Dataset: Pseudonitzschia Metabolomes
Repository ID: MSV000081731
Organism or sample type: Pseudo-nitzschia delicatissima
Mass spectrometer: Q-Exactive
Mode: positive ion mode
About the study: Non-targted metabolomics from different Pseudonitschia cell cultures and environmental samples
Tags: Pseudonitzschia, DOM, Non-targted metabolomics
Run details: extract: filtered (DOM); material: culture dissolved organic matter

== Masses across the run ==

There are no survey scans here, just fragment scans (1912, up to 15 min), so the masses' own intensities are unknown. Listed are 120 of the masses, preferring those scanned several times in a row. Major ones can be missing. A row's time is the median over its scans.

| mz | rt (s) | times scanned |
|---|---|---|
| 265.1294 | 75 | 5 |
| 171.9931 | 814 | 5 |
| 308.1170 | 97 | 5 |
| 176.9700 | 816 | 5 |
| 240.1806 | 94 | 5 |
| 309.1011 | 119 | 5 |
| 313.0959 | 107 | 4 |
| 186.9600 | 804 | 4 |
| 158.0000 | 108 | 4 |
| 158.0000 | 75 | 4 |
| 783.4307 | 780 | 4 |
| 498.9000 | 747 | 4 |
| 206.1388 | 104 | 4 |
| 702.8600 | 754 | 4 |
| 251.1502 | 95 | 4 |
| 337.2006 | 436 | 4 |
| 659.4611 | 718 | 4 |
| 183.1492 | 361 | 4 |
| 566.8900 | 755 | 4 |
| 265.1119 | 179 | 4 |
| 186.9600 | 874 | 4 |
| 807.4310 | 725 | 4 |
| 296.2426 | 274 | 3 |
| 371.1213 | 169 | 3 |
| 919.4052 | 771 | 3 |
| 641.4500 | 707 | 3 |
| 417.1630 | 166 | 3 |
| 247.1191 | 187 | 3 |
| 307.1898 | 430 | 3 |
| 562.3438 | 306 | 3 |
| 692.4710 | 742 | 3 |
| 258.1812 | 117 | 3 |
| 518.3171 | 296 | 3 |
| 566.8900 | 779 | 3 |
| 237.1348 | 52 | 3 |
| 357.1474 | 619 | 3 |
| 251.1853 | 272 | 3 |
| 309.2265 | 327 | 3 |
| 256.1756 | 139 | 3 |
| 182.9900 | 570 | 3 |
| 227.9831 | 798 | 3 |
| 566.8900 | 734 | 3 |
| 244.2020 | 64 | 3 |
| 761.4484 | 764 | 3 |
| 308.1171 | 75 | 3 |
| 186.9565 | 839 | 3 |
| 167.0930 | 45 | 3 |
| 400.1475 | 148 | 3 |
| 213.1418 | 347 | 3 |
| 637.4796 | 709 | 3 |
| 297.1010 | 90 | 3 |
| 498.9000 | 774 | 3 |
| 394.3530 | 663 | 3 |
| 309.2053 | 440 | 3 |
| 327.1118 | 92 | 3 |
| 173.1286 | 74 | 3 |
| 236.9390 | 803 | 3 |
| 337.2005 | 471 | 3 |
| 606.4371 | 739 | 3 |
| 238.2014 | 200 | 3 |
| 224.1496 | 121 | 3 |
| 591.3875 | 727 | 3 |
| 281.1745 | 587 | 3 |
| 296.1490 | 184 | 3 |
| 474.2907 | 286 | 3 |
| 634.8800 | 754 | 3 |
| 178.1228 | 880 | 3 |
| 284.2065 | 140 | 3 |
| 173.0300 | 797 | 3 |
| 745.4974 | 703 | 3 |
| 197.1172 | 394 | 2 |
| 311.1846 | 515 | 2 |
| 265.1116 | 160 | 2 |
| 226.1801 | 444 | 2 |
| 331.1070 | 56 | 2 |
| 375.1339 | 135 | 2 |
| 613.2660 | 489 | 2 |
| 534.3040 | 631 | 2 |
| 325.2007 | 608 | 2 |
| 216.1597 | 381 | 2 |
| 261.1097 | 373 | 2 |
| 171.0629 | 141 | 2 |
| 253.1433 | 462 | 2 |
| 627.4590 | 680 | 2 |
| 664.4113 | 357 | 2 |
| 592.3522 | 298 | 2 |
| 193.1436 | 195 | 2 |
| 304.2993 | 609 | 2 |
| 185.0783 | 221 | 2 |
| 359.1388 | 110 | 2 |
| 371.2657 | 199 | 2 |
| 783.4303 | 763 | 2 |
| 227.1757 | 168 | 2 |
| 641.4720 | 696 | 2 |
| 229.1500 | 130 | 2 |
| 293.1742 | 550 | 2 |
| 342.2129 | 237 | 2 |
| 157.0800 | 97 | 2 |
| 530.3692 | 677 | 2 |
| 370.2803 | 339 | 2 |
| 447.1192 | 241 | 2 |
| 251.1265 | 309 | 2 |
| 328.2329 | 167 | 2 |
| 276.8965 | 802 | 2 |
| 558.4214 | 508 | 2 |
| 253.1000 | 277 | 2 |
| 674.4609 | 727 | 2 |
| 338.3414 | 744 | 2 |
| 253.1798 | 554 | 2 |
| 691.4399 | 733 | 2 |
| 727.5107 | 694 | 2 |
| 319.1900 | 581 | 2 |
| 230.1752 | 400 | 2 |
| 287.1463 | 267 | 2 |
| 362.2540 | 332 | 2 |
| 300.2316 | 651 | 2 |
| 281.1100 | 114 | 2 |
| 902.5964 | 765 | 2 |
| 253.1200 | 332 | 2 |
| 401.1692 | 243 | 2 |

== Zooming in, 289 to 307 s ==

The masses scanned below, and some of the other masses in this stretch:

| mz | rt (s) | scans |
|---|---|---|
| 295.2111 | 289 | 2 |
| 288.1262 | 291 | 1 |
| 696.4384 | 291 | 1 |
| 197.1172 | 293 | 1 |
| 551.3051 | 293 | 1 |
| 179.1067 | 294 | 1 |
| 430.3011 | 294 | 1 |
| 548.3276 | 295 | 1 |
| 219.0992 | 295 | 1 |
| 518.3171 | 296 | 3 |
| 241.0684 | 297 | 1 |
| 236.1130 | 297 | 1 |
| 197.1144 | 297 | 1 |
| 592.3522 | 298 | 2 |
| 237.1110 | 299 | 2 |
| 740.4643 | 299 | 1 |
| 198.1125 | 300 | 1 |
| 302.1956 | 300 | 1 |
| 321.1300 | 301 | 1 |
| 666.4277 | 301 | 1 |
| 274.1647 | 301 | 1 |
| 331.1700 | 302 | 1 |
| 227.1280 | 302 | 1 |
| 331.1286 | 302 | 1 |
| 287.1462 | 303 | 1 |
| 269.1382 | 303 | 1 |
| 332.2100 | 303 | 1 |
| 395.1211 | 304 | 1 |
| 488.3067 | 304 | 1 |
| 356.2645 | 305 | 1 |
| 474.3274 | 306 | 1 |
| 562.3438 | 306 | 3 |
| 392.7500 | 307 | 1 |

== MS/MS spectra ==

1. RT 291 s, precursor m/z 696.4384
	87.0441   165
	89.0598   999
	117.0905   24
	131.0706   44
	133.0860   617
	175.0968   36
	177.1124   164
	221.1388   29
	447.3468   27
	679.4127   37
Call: [M+NH4]+ of C30H62O16, probably HO-PEG15-OH, OCCOCCOCCOCCOCCOCCOCCOCCOCCOCCOCCOCCOCCOCCOCCO. Class: Organooxygen compounds.
Possible structures for C30H62O16 [M+NH4]+ (probability):
- HO-PEG15-OH, OCCOCCOCCOCCOCCOCCOCCOCCOCCOCCOCCOCCOCCOCCOCCO (89%)
- other (11%)
Annotated peaks:
- 87.0441 C4H7O2+
- 89.0598 C4H9O2+
- 131.0706 C6H11O3+
- 133.0860 C6H13O3+
- 177.1124 C8H17O4+

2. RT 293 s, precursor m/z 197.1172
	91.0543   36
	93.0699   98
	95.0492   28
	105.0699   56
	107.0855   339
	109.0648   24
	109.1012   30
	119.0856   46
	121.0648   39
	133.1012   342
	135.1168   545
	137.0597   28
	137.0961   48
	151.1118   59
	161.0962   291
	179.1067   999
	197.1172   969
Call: Loliolide, C11H16O3, [M+H]+, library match (level 2). SMILES CC1(C)CC(O)CC2(C)OC(=O)C=C12 A positional isomer or stereoisomer could give the same spectrum.
Annotated peaks:
- 91.0543 C7H7+
- 93.0699 C7H9+
- 95.0492 C6H7O+
- 105.0699 C8H9+ loss of C3H8O3
- 107.0855 C8H11+ loss of C3H6O3
- 109.0648 C7H9O+ loss of C4H8O2
- 109.1012 C8H13+ loss of C3H4O3
- 119.0856 C9H11+ loss of C2H6O3
- 121.0648 C8H9O+ loss of C3H8O2
- 133.1012 C10H13+ loss of CH2O2 + H2O
- 135.1168 C10H15+ loss of CH2O3
- 137.0597 C8H9O2+ loss of C3H8O
- 137.0961 C9H13O+ loss of C2H4O2
- 151.1118 C10H15O+ loss of CH2O2
- 161.0962 C11H13O+ loss of 2 H2O
- 179.1067 C11H15O2+ loss of H2O
- 197.1172 precursor

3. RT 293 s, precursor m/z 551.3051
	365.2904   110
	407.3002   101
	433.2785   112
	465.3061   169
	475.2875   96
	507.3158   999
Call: Ion C25H44N4NaO8+, likely [M+Na]+ of C25H44N4O8; structure open. This ion alone may not settle the call.
Annotated peaks:
- 465.3061 C22H42N4NaO5+ loss of C3H2O3
- 507.3158 C24H44N4NaO6+ loss of CO2

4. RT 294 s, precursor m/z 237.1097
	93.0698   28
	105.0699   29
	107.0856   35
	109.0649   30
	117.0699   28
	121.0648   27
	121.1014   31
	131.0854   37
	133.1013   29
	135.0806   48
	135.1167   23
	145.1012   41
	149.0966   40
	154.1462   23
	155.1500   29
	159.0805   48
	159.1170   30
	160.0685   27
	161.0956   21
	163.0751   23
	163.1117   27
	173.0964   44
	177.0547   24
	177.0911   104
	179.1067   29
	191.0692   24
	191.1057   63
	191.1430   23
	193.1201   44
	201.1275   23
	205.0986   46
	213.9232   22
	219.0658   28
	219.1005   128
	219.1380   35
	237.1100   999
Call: Ion formula probably C11H18NaO4+. This ion alone may not settle the call.
Annotated peaks:
- 93.0698 C7H9+
- 105.0699 C8H9+
- 107.0856 C8H11+
- 109.0649 C7H9O+
- 117.0699 C9H9+
- 121.0648 C8H9O+
- 121.1014 C9H13+
- 131.0854 C10H11+
- 133.1013 C10H13+
- 135.0806 C9H11O+
- 135.1167 C10H15+
- 145.1012 C11H13+
- 149.0966 C10H13O+
- 159.0805 C11H11O+
- 161.0956 C11H13O+
- 163.0751 C10H11O2+
- 163.1117 C11H15O+
- 177.0911 C11H13O2+
- 179.1067 C11H15O2+
- 193.1201 C10H18NaO2+ loss of CO2
- 237.1100 precursor

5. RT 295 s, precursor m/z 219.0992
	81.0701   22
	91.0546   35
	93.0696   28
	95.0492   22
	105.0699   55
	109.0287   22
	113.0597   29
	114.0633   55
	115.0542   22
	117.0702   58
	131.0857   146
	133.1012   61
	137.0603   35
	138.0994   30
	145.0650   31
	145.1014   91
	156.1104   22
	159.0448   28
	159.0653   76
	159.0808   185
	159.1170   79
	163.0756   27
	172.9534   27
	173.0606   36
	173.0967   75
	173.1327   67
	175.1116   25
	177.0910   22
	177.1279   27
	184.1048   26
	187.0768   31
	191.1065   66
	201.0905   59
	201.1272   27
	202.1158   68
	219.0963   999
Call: Appears at about the same time as scan 2, and the two masses fit one molecule, C11H16O3, as [M+H]+ there and [M+Na]+ here. Without that clue: By mass alone: 137.0603 C8H9O2+, 133.1012 C10H13+, 113.0597 C6H9O2+, 109.0287 C6H5O2+, 105.0699 C8H9+, 95.0492 C6H7O+, 93.0696 C7H9+, 91.0546 C7H7+, 81.0701 C6H9+. Often a marker: 91.0546 (benzyl or tropylium); isomers are possible.

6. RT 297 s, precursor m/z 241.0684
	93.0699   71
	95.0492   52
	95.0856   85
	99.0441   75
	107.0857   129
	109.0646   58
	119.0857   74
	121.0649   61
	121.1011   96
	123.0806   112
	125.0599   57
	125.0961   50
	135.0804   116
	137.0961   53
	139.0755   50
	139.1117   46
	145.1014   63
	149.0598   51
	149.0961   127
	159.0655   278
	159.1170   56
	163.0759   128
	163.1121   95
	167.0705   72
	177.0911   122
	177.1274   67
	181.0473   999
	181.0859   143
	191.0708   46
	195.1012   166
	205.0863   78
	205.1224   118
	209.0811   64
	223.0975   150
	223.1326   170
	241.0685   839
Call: [M+Na]+ of C9H14O6; best candidate, uncertain: triacetin, CC(=O)OCC(COC(C)=O)OC(C)=O.
Possible structures for C9H14O6 [M+Na]+ (probability):
- triacetin, CC(=O)OCC(COC(C)=O)OC(C)=O (68%)
- other (32%)
Annotated peaks:
- 93.0699 C7H9+
- 95.0492 C6H7O+
- 95.0856 C7H11+
- 99.0441 C5H7O2+
- 109.0646 C7H9O+
- 121.0649 C8H9O+
- 123.0806 C8H11O+
- 125.0599 C7H9O2+
- 139.0755 C8H11O2+
- 149.0598 C9H9O2+
- 159.0655 C7H11O4+ loss of C2H3NaO2
- 167.0705 C9H11O3+
- 181.0473 C7H10NaO4+ loss of C2H4O2
- 241.0685 precursor

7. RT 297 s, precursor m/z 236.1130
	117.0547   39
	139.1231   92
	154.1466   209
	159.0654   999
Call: Appears at about the same time as scan 6, and the two masses fit one molecule, C9H14O6, as [M+Na]+ there and [M+NH4]+ here. [M+NH4]+ of C9H14O6, probably triacetin, CC(=O)OCC(COC(C)=O)OC(C)=O.
Possible structures for C9H14O6 [M+NH4]+ (probability):
- triacetin, CC(=O)OCC(COC(C)=O)OC(C)=O (87%)
- other (13%)
Annotated peaks:
- 159.0654 C7H11O4+ loss of C2H7NO2

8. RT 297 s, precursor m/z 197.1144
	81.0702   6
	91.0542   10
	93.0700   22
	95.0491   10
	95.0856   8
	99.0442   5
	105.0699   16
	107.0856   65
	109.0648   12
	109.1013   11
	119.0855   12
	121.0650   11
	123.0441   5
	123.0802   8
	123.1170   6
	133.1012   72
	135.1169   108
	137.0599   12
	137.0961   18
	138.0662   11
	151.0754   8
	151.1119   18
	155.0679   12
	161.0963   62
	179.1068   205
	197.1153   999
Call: Ion formula probably C9H18NaO3+. This ion alone may not settle the call.

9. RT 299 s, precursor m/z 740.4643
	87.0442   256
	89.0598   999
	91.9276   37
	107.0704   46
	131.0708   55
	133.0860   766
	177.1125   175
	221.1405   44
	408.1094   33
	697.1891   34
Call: [M+NH4]+ of C32H66O17, probably HO-PEG16-OH, OCCOCCOCCOCCOCCOCCOCCOCCOCCOCCOCCOCCOCCOCCOCCOCCO. Class: Organooxygen compounds.
Possible structures for C32H66O17 [M+NH4]+ (probability):
- HO-PEG16-OH, OCCOCCOCCOCCOCCOCCOCCOCCOCCOCCOCCOCCOCCOCCOCCOCCO (84%)
- other (16%)
Annotated peaks:
- 87.0442 C4H7O2+
- 89.0598 C4H9O2+
- 107.0704 C4H11O3+
- 131.0708 C6H11O3+
- 133.0860 C6H13O3+
- 177.1125 C8H17O4+

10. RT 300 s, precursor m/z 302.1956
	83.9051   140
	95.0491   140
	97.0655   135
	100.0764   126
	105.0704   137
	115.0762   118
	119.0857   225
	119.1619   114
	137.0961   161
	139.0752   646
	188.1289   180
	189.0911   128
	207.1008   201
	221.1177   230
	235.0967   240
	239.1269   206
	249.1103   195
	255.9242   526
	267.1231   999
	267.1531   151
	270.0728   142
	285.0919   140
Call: Composition C15H28NO5+; not identified further. This scan alone may not settle the call.

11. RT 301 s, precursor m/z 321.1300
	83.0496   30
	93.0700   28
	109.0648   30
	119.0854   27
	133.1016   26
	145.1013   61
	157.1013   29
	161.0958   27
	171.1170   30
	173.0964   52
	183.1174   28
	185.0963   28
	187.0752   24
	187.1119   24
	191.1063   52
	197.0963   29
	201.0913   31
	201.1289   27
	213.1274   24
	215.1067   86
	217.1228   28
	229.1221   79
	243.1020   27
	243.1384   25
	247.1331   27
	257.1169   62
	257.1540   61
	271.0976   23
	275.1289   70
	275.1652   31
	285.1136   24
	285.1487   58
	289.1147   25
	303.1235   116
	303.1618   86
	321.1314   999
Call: By mass alone: 171.1170 C13H15+, 157.1013 C12H13+, 145.1013 C11H13+, 133.1016 C10H13+, 119.0854 C9H11+, 109.0648 C7H9O+, 93.0700 C7H9+, 83.0496 C5H7O+.

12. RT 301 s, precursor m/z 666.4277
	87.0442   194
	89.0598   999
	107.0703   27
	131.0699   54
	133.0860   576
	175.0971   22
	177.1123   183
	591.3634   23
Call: Ion C29H64NO15+, likely [M+NH4]+ of C29H60O15; structure open. Class: Organooxygen compounds.
Possible structures for C29H60O15 [M+NH4]+ (probability):
- COCCOCCOCCOCCOCCOCCOCCOCCOCCOCCOCCOCCOCCOCCO (16%)
- OCCOCCOCCOCCOCCOCCOCCCOCCOCCOCCOCCOCCOCCOCCO (in silico) (6%)
- other (78%)
Annotated peaks:
- 87.0442 C4H7O2+
- 89.0598 C4H9O2+
- 131.0699 C6H11O3+
- 133.0860 C6H13O3+
- 177.1123 C8H17O4+

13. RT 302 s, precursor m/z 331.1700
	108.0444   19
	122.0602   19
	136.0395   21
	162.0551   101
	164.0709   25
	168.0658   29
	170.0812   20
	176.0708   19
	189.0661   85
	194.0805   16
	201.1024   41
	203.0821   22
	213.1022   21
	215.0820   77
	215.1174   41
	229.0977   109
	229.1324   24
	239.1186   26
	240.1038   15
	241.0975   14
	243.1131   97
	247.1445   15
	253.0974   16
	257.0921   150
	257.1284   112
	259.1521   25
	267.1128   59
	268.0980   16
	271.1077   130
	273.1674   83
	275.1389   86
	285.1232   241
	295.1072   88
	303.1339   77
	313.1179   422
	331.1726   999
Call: Likely calcium adduct ion: CaC17H27N2O2+.

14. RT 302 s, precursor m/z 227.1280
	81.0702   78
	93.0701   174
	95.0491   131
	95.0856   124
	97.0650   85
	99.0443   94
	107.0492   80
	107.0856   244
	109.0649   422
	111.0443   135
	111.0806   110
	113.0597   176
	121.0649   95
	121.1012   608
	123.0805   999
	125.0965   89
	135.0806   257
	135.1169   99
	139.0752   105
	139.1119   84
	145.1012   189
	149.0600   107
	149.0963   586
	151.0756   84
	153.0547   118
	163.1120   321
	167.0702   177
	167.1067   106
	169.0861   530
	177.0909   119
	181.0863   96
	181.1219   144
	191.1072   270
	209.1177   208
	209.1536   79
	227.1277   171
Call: Composition C12H19O4+; not identified further.
Annotated peaks:
- 81.0702 C6H9+
- 93.0701 C7H9+
- 95.0491 C6H7O+
- 95.0856 C7H11+
- 97.0650 C6H9O+
- 99.0443 C5H7O2+
- 107.0492 C7H7O+
- 107.0856 C8H11+
- 109.0649 C7H9O+
- 111.0443 C6H7O2+
- 111.0806 C7H11O+
- 113.0597 C6H9O2+
- 121.0649 C8H9O+
- 121.1012 C9H13+
- 123.0805 C8H11O+
- 125.0965 C8H13O+
- 135.0806 C9H11O+ loss of C3H8O3
- 135.1169 C10H15+ loss of C2H4O4
- 139.0752 C8H11O2+ loss of C4H8O2
- 139.1119 C9H15O+ loss of C3H4O3
- 145.1012 C11H13+
- 149.0600 C9H9O2+
- 149.0963 C10H13O+ loss of C2H6O3
- 151.0756 C9H11O2+ loss of C3H8O2
- 153.0547 C8H9O3+ loss of C4H10O
- 163.1120 C11H15O+ loss of CH2O2 + H2O
- 167.0702 C9H11O3+ loss of C3H8O
- 167.1067 C10H15O2+ loss of C2H4O2
- 169.0861 C9H13O3+ loss of C3H6O
- 177.0909 C11H13O2+
- 181.0863 C10H13O3+ loss of C2H6O
- 181.1219 C11H17O2+ loss of CH2O2
- 191.1072 C12H15O2+ loss of 2 H2O
- 209.1177 C12H17O3+ loss of H2O
- 227.1277 precursor

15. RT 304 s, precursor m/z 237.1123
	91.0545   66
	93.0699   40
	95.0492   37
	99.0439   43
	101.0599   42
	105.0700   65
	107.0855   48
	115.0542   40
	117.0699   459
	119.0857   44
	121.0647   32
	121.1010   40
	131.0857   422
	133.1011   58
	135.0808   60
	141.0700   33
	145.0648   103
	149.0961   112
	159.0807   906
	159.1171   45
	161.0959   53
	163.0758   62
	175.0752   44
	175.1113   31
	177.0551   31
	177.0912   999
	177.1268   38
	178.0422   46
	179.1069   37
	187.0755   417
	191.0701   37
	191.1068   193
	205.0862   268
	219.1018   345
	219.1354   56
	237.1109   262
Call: Composition C13H17O4+; not identified further.
Annotated peaks:
- 91.0545 C7H7+
- 99.0439 C5H7O2+
- 101.0599 C5H9O2+
- 105.0700 C8H9+
- 107.0855 C8H11+
- 115.0542 C9H7+
- 117.0699 C9H9+
- 119.0857 C9H11+
- 131.0857 C10H11+
- 133.1011 C10H13+
- 135.0808 C9H11O+
- 145.0648 C10H9O+ loss of C3H8O3
- 149.0961 C10H13O+ loss of C3H4O3
- 159.0807 C11H11O+ loss of C2H6O3
- 159.1171 C12H15+ loss of CH2O4
- 161.0959 C11H13O+ loss of C2H4O3
- 163.0758 C10H11O2+ loss of C3H6O2
- 175.0752 C11H11O2+ loss of C2H6O2
- 177.0912 C11H13O2+ loss of C2H4O2
- 187.0755 C12H11O2+
- 191.1068 C12H15O2+ loss of CH2O2
- 205.0862 C12H13O3+ loss of CH4O
- 219.1018 C13H15O3+ loss of H2O
- 237.1109 precursor

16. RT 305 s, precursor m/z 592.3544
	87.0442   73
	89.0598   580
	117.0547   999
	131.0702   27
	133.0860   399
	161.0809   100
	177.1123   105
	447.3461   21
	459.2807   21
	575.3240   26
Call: [M+NH4]+ of C25H50O14, probably COC(=O)COCCOCCOCCOCCOCCOCCOCCOCCOCCOCCOCCO.
Possible structures for C25H50O14 [M+NH4]+ (probability):
- COC(=O)COCCOCCOCCOCCOCCOCCOCCOCCOCCOCCOCCO (74%)
- other (26%)
Annotated peaks:
- 87.0442 C4H7O2+
- 89.0598 C4H9O2+
- 117.0547 C5H9O3+
- 133.0860 C6H13O3+
- 161.0809 C7H13O4+
- 177.1123 C8H17O4+

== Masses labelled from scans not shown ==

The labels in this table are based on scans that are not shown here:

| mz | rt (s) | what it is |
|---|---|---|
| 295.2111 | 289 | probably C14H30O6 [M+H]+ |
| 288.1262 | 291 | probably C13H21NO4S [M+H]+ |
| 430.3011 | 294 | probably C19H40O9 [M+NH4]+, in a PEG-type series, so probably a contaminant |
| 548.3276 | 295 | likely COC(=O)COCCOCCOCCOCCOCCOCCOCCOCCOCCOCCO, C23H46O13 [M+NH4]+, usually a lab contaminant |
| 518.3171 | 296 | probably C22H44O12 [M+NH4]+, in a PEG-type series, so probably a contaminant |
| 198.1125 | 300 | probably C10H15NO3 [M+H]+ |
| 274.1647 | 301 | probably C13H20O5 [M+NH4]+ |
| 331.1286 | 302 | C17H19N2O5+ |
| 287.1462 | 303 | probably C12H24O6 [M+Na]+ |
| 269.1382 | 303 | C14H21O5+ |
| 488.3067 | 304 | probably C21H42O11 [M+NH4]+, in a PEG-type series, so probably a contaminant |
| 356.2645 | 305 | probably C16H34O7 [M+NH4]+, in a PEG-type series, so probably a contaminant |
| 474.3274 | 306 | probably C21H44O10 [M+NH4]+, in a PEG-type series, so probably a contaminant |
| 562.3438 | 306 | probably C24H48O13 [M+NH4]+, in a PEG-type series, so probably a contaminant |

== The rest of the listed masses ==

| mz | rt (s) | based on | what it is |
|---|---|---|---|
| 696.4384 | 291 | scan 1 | likely HO-PEG15-OH, C30H62O16 [M+NH4]+, usually a lab contaminant |
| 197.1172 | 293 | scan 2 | putatively Loliolide, C11H16O3 [M+H]+ |
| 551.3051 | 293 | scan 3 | probably C25H44N4O8 [M+Na]+ |
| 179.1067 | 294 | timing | probably [M+H-H2O]+ of the molecule that gives 197.1172 (putatively Loliolide) |
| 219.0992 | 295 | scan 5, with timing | probably [M+Na]+ of the molecule that gives 197.1172 (putatively Loliolide) |
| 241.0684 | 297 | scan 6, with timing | probably [M+Na]+ of the molecule that gives 236.1130 (likely triacetin) |
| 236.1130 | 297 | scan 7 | likely triacetin, C9H14O6 [M+NH4]+ |
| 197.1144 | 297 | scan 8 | tentatively C9H18NaO3+ |
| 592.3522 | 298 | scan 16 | likely COC(=O)COCCOCCOCCOCCOCCOCCOCCOCCOCCOCCOCCO, C25H50O14 [M+NH4]+, usually a lab contaminant |
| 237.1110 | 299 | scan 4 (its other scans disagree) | tentatively C11H18NaO4+ |
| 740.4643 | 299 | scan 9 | likely HO-PEG16-OH, C32H66O17 [M+NH4]+, usually a lab contaminant |
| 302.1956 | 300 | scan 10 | probably C15H28NO5+ |
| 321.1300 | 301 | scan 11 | no label |
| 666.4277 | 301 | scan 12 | probably C29H60O15 [M+NH4]+ |
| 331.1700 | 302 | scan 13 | probably a calcium adduct ion |
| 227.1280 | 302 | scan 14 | C12H19O4+ |
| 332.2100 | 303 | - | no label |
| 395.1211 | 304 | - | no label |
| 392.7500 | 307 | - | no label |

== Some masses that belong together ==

- At 293 s, 3 masses probably come from one molecule, putatively Loliolide (C11H16O3): 197.1172 [M+H]+, 219.0992 [M+Na]+ and 179.1067 [M+H-H2O]+.
- At 297 s, 2 masses probably come from one molecule, likely triacetin (C9H14O6): 236.1130 [M+NH4]+ and 241.0684 [M+Na]+.